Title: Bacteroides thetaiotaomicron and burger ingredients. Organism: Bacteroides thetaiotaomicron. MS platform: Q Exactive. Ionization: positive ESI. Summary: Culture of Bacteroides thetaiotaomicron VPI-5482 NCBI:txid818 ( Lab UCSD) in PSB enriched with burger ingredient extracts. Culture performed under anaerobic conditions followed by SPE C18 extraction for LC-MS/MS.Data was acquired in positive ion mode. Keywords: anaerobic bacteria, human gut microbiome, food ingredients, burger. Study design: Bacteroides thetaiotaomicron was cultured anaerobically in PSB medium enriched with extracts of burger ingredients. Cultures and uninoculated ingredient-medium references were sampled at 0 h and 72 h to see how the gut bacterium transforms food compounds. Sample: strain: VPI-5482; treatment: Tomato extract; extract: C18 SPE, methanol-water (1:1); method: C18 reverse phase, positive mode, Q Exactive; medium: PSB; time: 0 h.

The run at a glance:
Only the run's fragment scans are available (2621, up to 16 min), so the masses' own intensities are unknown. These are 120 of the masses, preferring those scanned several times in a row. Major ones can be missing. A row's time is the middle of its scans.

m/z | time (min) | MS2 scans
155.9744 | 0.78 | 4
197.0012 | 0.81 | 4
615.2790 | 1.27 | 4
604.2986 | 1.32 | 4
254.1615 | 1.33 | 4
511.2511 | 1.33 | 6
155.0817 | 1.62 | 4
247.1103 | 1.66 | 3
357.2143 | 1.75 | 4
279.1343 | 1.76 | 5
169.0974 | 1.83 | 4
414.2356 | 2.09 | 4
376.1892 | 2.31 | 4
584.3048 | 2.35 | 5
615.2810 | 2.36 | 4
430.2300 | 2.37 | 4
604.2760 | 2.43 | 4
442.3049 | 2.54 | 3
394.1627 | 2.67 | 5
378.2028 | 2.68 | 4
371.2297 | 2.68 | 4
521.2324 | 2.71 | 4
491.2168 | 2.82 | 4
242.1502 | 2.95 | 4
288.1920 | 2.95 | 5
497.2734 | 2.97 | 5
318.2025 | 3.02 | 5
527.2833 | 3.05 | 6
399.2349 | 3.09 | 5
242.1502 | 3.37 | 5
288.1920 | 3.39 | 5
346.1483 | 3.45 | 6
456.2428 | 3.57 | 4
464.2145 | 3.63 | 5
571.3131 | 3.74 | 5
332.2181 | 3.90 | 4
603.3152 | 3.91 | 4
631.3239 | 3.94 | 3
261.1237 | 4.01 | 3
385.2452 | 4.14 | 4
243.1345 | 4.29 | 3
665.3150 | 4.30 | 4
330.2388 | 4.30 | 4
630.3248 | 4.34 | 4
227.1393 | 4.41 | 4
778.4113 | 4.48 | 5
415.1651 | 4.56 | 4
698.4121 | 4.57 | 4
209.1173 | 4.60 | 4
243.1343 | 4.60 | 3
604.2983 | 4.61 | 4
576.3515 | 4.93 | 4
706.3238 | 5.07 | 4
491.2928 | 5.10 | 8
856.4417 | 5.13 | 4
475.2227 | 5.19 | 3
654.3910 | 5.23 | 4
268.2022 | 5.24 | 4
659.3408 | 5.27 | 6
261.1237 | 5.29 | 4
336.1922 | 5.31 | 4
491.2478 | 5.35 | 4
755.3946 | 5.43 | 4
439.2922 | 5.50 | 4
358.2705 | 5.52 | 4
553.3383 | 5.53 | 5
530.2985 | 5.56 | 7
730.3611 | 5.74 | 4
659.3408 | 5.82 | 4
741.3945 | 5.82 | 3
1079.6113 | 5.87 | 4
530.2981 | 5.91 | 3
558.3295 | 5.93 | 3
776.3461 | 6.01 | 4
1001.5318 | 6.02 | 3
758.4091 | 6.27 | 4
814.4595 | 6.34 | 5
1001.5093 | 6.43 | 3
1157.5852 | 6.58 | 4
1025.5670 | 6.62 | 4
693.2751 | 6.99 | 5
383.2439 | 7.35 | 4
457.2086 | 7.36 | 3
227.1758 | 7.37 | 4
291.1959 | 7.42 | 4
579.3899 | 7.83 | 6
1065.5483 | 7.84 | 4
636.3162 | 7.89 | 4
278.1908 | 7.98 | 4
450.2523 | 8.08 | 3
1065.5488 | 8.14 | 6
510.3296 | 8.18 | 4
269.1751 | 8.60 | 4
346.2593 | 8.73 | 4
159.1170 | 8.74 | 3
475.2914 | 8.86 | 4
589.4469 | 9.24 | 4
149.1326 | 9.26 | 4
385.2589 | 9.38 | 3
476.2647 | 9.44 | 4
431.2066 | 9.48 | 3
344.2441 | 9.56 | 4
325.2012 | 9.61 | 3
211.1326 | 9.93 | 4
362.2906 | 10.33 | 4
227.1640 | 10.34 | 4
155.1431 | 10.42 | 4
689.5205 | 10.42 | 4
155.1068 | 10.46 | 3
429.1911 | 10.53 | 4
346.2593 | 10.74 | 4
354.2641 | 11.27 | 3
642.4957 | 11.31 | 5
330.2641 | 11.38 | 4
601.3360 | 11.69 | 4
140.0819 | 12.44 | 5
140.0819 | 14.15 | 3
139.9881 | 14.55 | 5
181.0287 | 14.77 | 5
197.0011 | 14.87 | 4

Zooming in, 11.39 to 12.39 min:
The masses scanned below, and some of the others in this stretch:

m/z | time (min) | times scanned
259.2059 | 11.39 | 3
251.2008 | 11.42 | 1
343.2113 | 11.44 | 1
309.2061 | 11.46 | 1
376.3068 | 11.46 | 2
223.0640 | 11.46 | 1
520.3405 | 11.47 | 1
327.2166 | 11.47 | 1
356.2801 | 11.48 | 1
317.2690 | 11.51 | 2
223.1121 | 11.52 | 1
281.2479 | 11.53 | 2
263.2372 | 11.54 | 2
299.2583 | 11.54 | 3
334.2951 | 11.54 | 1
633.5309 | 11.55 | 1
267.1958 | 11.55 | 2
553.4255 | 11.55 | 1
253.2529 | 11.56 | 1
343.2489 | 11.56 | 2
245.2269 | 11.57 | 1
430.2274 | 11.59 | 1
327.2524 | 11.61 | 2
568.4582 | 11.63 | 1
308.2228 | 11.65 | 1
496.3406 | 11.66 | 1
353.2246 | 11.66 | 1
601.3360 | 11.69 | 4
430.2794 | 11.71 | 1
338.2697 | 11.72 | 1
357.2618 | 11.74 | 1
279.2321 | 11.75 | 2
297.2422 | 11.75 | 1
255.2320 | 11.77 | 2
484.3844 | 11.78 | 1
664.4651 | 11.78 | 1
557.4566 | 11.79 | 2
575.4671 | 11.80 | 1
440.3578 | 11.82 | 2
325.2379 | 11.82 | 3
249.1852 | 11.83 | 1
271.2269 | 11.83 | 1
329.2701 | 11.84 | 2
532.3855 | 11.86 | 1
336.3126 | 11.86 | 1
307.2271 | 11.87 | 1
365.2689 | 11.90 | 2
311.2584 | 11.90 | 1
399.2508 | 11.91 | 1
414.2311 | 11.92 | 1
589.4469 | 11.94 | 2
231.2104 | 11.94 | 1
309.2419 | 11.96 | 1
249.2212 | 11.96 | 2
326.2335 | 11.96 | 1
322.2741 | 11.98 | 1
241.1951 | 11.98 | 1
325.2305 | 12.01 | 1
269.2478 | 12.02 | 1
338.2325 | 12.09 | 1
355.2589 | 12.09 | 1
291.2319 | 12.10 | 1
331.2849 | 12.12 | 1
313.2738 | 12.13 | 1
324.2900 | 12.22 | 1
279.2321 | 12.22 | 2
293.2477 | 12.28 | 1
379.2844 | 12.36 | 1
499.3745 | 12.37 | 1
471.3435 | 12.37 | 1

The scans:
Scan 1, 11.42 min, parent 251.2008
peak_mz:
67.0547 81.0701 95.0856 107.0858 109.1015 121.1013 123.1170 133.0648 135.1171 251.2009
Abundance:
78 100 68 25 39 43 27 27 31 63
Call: Composition C16H27O2+; not identified further. Likely class: Fatty Acyls.

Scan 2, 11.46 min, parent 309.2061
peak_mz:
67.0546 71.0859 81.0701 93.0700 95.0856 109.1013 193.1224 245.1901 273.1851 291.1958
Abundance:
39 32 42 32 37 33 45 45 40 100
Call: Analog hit: FA 18:3;O | [M+H]+ | delta +13.9793 | +O -H2. Likely C18H28O4, observed as [M+H]+. The scaffold is a hypothesis.

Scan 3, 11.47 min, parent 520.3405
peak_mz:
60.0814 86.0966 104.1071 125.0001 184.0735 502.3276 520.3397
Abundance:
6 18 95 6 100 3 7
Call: lysophosphatidylcholine; LPC 18:2; C26H50NO7P; [M+H]+.

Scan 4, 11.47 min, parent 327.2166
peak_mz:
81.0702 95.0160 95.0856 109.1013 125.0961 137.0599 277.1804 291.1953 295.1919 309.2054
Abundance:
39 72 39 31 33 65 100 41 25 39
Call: Composition C18H31O5+; not identified further.

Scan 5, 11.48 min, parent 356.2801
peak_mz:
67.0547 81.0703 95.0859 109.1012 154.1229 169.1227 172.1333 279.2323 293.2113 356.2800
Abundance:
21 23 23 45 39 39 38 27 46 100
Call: Fragment formulas: 293.2113 C18H29O3+, 279.2323 C18H31O2+, 172.1333 C9H18NO2+, 169.1227 C10H17O2+, 154.1229 C9H16NO+, 109.1012 C8H13+. Composition C20H38NO4+; not identified further.

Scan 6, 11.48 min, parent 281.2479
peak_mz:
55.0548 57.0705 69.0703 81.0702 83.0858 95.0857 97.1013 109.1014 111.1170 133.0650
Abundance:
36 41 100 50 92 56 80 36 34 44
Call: Assigned ions: 97.1013 C7H13+, 83.0858 C6H11+, 69.0703 C5H9+. Composition C18H33O2+; not identified further. Likely class: Fatty Acyls.

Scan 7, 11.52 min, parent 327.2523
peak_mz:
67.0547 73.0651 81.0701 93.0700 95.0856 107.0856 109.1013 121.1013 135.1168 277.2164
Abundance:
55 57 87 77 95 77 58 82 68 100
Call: Ion C19H35O4+, likely [M+H]+ of C19H34O4; structure open. Likely class: Fatty Acyls.

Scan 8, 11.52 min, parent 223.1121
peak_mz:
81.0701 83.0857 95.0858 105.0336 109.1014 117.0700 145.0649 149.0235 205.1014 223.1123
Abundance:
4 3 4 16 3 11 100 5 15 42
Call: Composition C16H15O+; not identified further.

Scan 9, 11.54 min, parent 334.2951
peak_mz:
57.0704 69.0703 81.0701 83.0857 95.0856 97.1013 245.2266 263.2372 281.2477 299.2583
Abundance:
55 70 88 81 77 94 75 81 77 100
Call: Formula C18H36O4, ion [M+NH4]+. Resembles 9,10-Dihydroxystearic acid (CCCCCCCCC(O)C(O)CCCCCCCC(=O)O) but not peak for peak; possibly an isomer. In shorthand, FA 18:0;O2. Chain isomers are possible. (Lipids and lipid-like molecules > Fatty Acyls)

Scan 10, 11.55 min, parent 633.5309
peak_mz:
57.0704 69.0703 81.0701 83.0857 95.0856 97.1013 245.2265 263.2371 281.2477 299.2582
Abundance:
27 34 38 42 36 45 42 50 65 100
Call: Appears at about the same time as scan 9, and together they fit one molecule, C18H36O4, as [M+NH4]+ there and [2M+H]+ here. So this ion is probably C36H73O8+.

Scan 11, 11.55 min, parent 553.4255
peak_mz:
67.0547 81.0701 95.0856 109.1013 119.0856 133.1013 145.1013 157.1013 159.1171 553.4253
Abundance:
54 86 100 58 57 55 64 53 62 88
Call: Tentative composition C36H57O4+.

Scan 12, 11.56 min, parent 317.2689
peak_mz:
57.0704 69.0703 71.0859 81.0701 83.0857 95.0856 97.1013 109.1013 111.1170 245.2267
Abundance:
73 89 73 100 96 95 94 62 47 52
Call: Appears at about the same time as scan 9, and together they fit one molecule, C18H36O4, as [M+NH4]+ there and [M+H]+ here. Level 3: C18H36O4 | [M+H]+ | 9,10-Dihydroxystearic acid or isomer | CCCCCCCCC(O)C(O)CCCCCCCC(=O)O Branching and double-bond position are not determined by this spectrum. Compound class: Lipids and lipid-like molecules / Fatty Acyls.

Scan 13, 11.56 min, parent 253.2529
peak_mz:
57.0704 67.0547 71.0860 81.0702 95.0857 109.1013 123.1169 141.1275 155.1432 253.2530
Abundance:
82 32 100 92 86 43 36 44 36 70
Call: Composition C17H33O+; not identified further. Likely class: Fatty Acyls.

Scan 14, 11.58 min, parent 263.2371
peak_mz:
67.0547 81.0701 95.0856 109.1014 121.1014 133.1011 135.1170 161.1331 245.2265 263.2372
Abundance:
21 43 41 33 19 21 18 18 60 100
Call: Assigned ions: 245.2265 C18H29+, 81.0701 C6H9+. Level 4: C18H31O+.

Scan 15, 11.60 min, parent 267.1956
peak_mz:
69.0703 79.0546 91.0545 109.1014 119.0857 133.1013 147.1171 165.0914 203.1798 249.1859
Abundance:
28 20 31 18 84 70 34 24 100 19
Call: Composition C16H27O3+; not identified further.

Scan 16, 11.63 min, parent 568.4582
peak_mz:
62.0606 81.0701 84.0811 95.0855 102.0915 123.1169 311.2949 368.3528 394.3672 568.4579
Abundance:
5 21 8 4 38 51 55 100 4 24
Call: Composition C33H62NO6+; not identified further. Likely class: Fatty Acyls.

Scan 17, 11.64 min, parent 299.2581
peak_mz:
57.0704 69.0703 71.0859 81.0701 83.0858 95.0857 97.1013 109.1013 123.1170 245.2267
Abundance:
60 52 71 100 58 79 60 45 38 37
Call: Comes out with scan 9, and together they fit one molecule, C18H36O4, as [M+NH4]+ there and [M+H-H2O]+ here. So this ion is probably C18H35O3+.

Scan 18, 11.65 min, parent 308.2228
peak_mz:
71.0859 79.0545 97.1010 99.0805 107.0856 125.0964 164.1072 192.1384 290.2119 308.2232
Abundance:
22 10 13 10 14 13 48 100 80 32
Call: Ion C18H30NO3+, likely [M+H]+ of C18H29NO3; structure open.

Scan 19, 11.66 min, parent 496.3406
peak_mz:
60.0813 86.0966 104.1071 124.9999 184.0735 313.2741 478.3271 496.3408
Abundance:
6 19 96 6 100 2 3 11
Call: LPC 16:0, C24H50NO7P, [M+H]+; lysophosphatidylcholine by its class-specific fragments.

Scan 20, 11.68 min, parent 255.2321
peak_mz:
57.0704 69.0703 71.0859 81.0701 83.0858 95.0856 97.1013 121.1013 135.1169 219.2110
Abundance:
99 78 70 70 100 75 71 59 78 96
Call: Composition C16H31O2+; not identified further. Likely class: Fatty Acyls.

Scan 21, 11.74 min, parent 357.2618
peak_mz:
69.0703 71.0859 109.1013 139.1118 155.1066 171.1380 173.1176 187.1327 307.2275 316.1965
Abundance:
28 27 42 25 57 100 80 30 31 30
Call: [M+Na]+ of C18H38O5; a weak lead is 2-[2-[2-(2-decoxyethoxy)ethoxy]ethoxy]ethanol, CCCCCCCCCCOCCOCCOCCOCCO or something close to it. Likely class: Organooxygen compounds. This ion alone may not settle the call.

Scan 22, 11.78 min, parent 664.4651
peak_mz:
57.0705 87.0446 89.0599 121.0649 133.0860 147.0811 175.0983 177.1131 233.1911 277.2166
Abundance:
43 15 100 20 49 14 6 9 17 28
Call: Ion C34H66NO11+, likely [M+NH4]+ of C34H62O11; structure open.
Chance of each structure for C34H62O11 [M+NH4]+: Oxtoxynol-10, CC(C)(C)CC(C)(C)c1ccc(OCCOCCOCCOCCOCCOCCOCCOCCOCCOCCO)cc1 48%; CCCCCCCCc1ccc(OCCOCCOCCOCCOCCOCCOCCOCCOCCOCCO)cc1 10%; something else 42%

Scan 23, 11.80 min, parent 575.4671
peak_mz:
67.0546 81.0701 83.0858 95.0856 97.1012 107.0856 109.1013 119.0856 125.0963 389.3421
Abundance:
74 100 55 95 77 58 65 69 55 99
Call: Tentative composition C36H63O5+. This ion alone may not settle the call.

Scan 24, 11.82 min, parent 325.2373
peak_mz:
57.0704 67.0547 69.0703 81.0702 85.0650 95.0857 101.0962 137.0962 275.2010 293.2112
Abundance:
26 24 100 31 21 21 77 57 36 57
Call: Fragment formulas: 137.0962 C9H13O+, 101.0962 C6H13O+, 81.0702 C6H9+, 69.0703 C5H9+. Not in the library, but it fragments like FA 18:3;O offset by +30.0106 = +CH2O. Ion C19H33O4+, neutral C19H32O4. The formula is firmer than the structure.

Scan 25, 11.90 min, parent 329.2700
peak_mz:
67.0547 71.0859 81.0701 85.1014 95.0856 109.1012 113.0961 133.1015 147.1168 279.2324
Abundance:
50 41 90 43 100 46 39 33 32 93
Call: Assigned product ions: 279.2324 C18H31O2+, 95.0856 C7H11+, 81.0701 C6H9+, 67.0547 C5H7+. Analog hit: FA 18:1;O2 | [M+H]+ | delta +14.0157 | +CH2. So [M+H]+ of C19H36O4. Reads as one more CH2 (methylated form or homolog). Treat the relationship as a lead only.

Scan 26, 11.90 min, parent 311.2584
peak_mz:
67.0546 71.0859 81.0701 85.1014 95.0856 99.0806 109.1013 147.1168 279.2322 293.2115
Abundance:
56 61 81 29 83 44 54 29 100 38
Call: Appears at about the same time as scan 25, and the two masses fit one molecule, C19H36O4, as [M+H]+ there and [M+H-H2O]+ here. Without that clue: Mass differences fit CH4O to 279.2322. Tentatively the lipid FA 18:2;O methyl ester (C19H34O3, [M+H]+).

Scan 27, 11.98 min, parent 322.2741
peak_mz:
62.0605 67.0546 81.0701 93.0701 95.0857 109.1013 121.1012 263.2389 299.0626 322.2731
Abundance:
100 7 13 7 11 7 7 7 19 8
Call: [M+H]+ of NAE 18:3, C20H35NO2 (rule-based lipid annotation).

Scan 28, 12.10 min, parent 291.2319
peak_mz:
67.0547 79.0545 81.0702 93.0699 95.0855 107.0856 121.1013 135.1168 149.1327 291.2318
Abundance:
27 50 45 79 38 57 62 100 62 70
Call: Assigned product ions: 149.1327 C11H17+, 135.1168 C10H15+, 93.0699 C7H9+. Composition C19H31O2+; not identified further. Likely class: Fatty Acyls.

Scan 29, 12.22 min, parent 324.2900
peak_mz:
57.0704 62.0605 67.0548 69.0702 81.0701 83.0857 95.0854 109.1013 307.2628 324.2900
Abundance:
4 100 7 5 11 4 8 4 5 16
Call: Fragment formulas: 95.0854 C7H11+, 81.0701 C6H9+, 62.0605 C2H8NO+. Lipid NAE 18:2 (C20H37NO2, [M+H]+); chains and positions are not fixed.

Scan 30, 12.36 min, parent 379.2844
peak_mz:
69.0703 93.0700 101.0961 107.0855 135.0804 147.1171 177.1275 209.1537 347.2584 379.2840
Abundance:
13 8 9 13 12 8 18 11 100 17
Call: Assigned product ions: 347.2584 C22H35O3+, 177.1275 C12H17O+, 69.0703 C5H9+. Composition C23H39O4+; not identified further.

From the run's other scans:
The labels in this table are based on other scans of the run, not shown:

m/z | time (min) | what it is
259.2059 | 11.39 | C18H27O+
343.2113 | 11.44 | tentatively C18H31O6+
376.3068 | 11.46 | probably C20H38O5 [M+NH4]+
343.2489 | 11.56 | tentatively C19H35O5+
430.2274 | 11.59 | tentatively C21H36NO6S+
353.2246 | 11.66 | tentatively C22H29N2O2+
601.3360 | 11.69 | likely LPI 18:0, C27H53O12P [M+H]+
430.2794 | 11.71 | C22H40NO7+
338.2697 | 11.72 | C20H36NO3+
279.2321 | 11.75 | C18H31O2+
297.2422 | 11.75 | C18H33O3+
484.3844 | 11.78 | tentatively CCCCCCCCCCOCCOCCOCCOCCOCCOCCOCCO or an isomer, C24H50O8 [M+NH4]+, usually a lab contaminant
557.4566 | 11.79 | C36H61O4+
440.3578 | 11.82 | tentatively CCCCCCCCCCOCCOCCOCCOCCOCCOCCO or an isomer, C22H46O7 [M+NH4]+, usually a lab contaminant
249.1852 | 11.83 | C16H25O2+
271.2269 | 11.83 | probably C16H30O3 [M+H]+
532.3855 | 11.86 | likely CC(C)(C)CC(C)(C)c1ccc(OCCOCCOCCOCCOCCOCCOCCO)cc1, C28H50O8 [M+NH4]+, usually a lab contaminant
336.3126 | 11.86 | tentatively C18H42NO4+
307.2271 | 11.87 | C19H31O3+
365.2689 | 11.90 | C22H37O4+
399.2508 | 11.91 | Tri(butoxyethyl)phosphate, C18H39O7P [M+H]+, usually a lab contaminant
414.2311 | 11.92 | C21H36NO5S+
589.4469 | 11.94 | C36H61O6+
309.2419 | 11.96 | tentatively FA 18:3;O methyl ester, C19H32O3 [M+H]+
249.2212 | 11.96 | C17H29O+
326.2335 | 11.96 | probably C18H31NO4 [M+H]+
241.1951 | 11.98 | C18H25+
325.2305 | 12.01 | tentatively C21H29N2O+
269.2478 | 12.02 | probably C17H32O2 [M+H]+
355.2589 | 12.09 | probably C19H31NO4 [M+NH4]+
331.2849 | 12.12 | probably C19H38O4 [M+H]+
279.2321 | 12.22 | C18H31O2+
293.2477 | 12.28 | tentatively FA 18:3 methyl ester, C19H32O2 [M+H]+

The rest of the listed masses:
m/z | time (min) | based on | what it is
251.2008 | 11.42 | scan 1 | C16H27O2+
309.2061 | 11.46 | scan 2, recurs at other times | probably C18H28O4 [M+H]+ (perhaps background, or a peak's tail)
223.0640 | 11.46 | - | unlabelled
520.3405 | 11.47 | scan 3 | LPC 18:2, C26H50NO7P [M+H]+
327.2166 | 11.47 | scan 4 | C18H31O5+
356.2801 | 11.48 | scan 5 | C20H38NO4+
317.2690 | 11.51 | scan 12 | tentatively 9,10-Dihydroxystearic acid or an isomer, C18H36O4 [M+H]+
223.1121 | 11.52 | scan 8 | C16H15O+
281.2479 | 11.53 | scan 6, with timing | probably [M+H-2H2O]+ of the molecule that gives 317.2690 (tentatively 9,10-Dihydroxystearic acid or an isomer)
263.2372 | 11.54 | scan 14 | C18H31O+
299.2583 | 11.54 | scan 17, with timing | probably [M+H-H2O]+ of the molecule that gives 317.2690 (tentatively 9,10-Dihydroxystearic acid or an isomer)
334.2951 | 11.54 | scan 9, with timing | probably [M+NH4]+ of the molecule that gives 317.2690 (tentatively 9,10-Dihydroxystearic acid or an isomer)
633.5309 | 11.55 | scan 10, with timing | probably [2M+H]+ of the molecule that gives 317.2690 (tentatively 9,10-Dihydroxystearic acid or an isomer)
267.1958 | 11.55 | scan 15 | C16H27O3+
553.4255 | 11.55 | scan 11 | tentatively C36H57O4+
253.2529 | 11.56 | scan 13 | C17H33O+
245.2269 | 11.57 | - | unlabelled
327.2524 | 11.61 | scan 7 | probably C19H34O4 [M+H]+
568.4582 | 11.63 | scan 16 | C33H62NO6+
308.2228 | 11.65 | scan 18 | probably C18H29NO3 [M+H]+
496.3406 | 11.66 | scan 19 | LPC 16:0, C24H50NO7P [M+H]+
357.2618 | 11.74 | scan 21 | tentatively 2-[2-[2-(2-decoxyethoxy)ethoxy]ethoxy]ethanol or an isomer, C18H38O5 [M+Na]+, usually a lab contaminant
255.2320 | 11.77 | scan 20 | C16H31O2+
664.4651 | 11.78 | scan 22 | probably C34H62O11 [M+NH4]+
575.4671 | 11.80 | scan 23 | tentatively C36H63O5+
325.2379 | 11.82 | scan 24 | C19H33O4+
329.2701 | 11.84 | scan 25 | probably C19H36O4 [M+H]+
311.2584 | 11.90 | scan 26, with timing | tentatively FA 18:2;O methyl ester, C19H34O3 [M+H]+, though it may just be [M+H-H2O]+ of the molecule that gives 329.2701 (C19H36O4)
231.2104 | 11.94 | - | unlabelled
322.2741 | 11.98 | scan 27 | NAE 18:3, C20H35NO2 [M+H]+
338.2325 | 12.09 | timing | probably [M+H]+ of the molecule that gives 355.2589 (C19H31NO4)
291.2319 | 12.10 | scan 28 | C19H31O2+
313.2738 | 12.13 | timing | probably [M+H-H2O]+ of the molecule that gives 331.2849 (C19H38O4)
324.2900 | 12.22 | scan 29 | NAE 18:2, C20H37NO2 [M+H]+
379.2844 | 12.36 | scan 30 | C23H39O4+
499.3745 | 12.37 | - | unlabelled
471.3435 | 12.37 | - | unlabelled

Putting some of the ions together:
- At 11.51 min, 5 masses probably come from one molecule, tentatively 9,10-Dihydroxystearic acid or an isomer (C18H36O4): 317.2690 [M+H]+, 334.2951 [M+NH4]+, 299.2583 [M+H-H2O]+, 281.2479 [M+H-2H2O]+ and 633.5309 [2M+H]+.
- At 12.09 min, 2 masses probably come from one molecule, C19H31NO4: 355.2589 [M+NH4]+ and 338.2325 [M+H]+.
- At 12.12 min, 2 masses probably come from one molecule, C19H38O4: 331.2849 [M+H]+ and 313.2738 [M+H-H2O]+.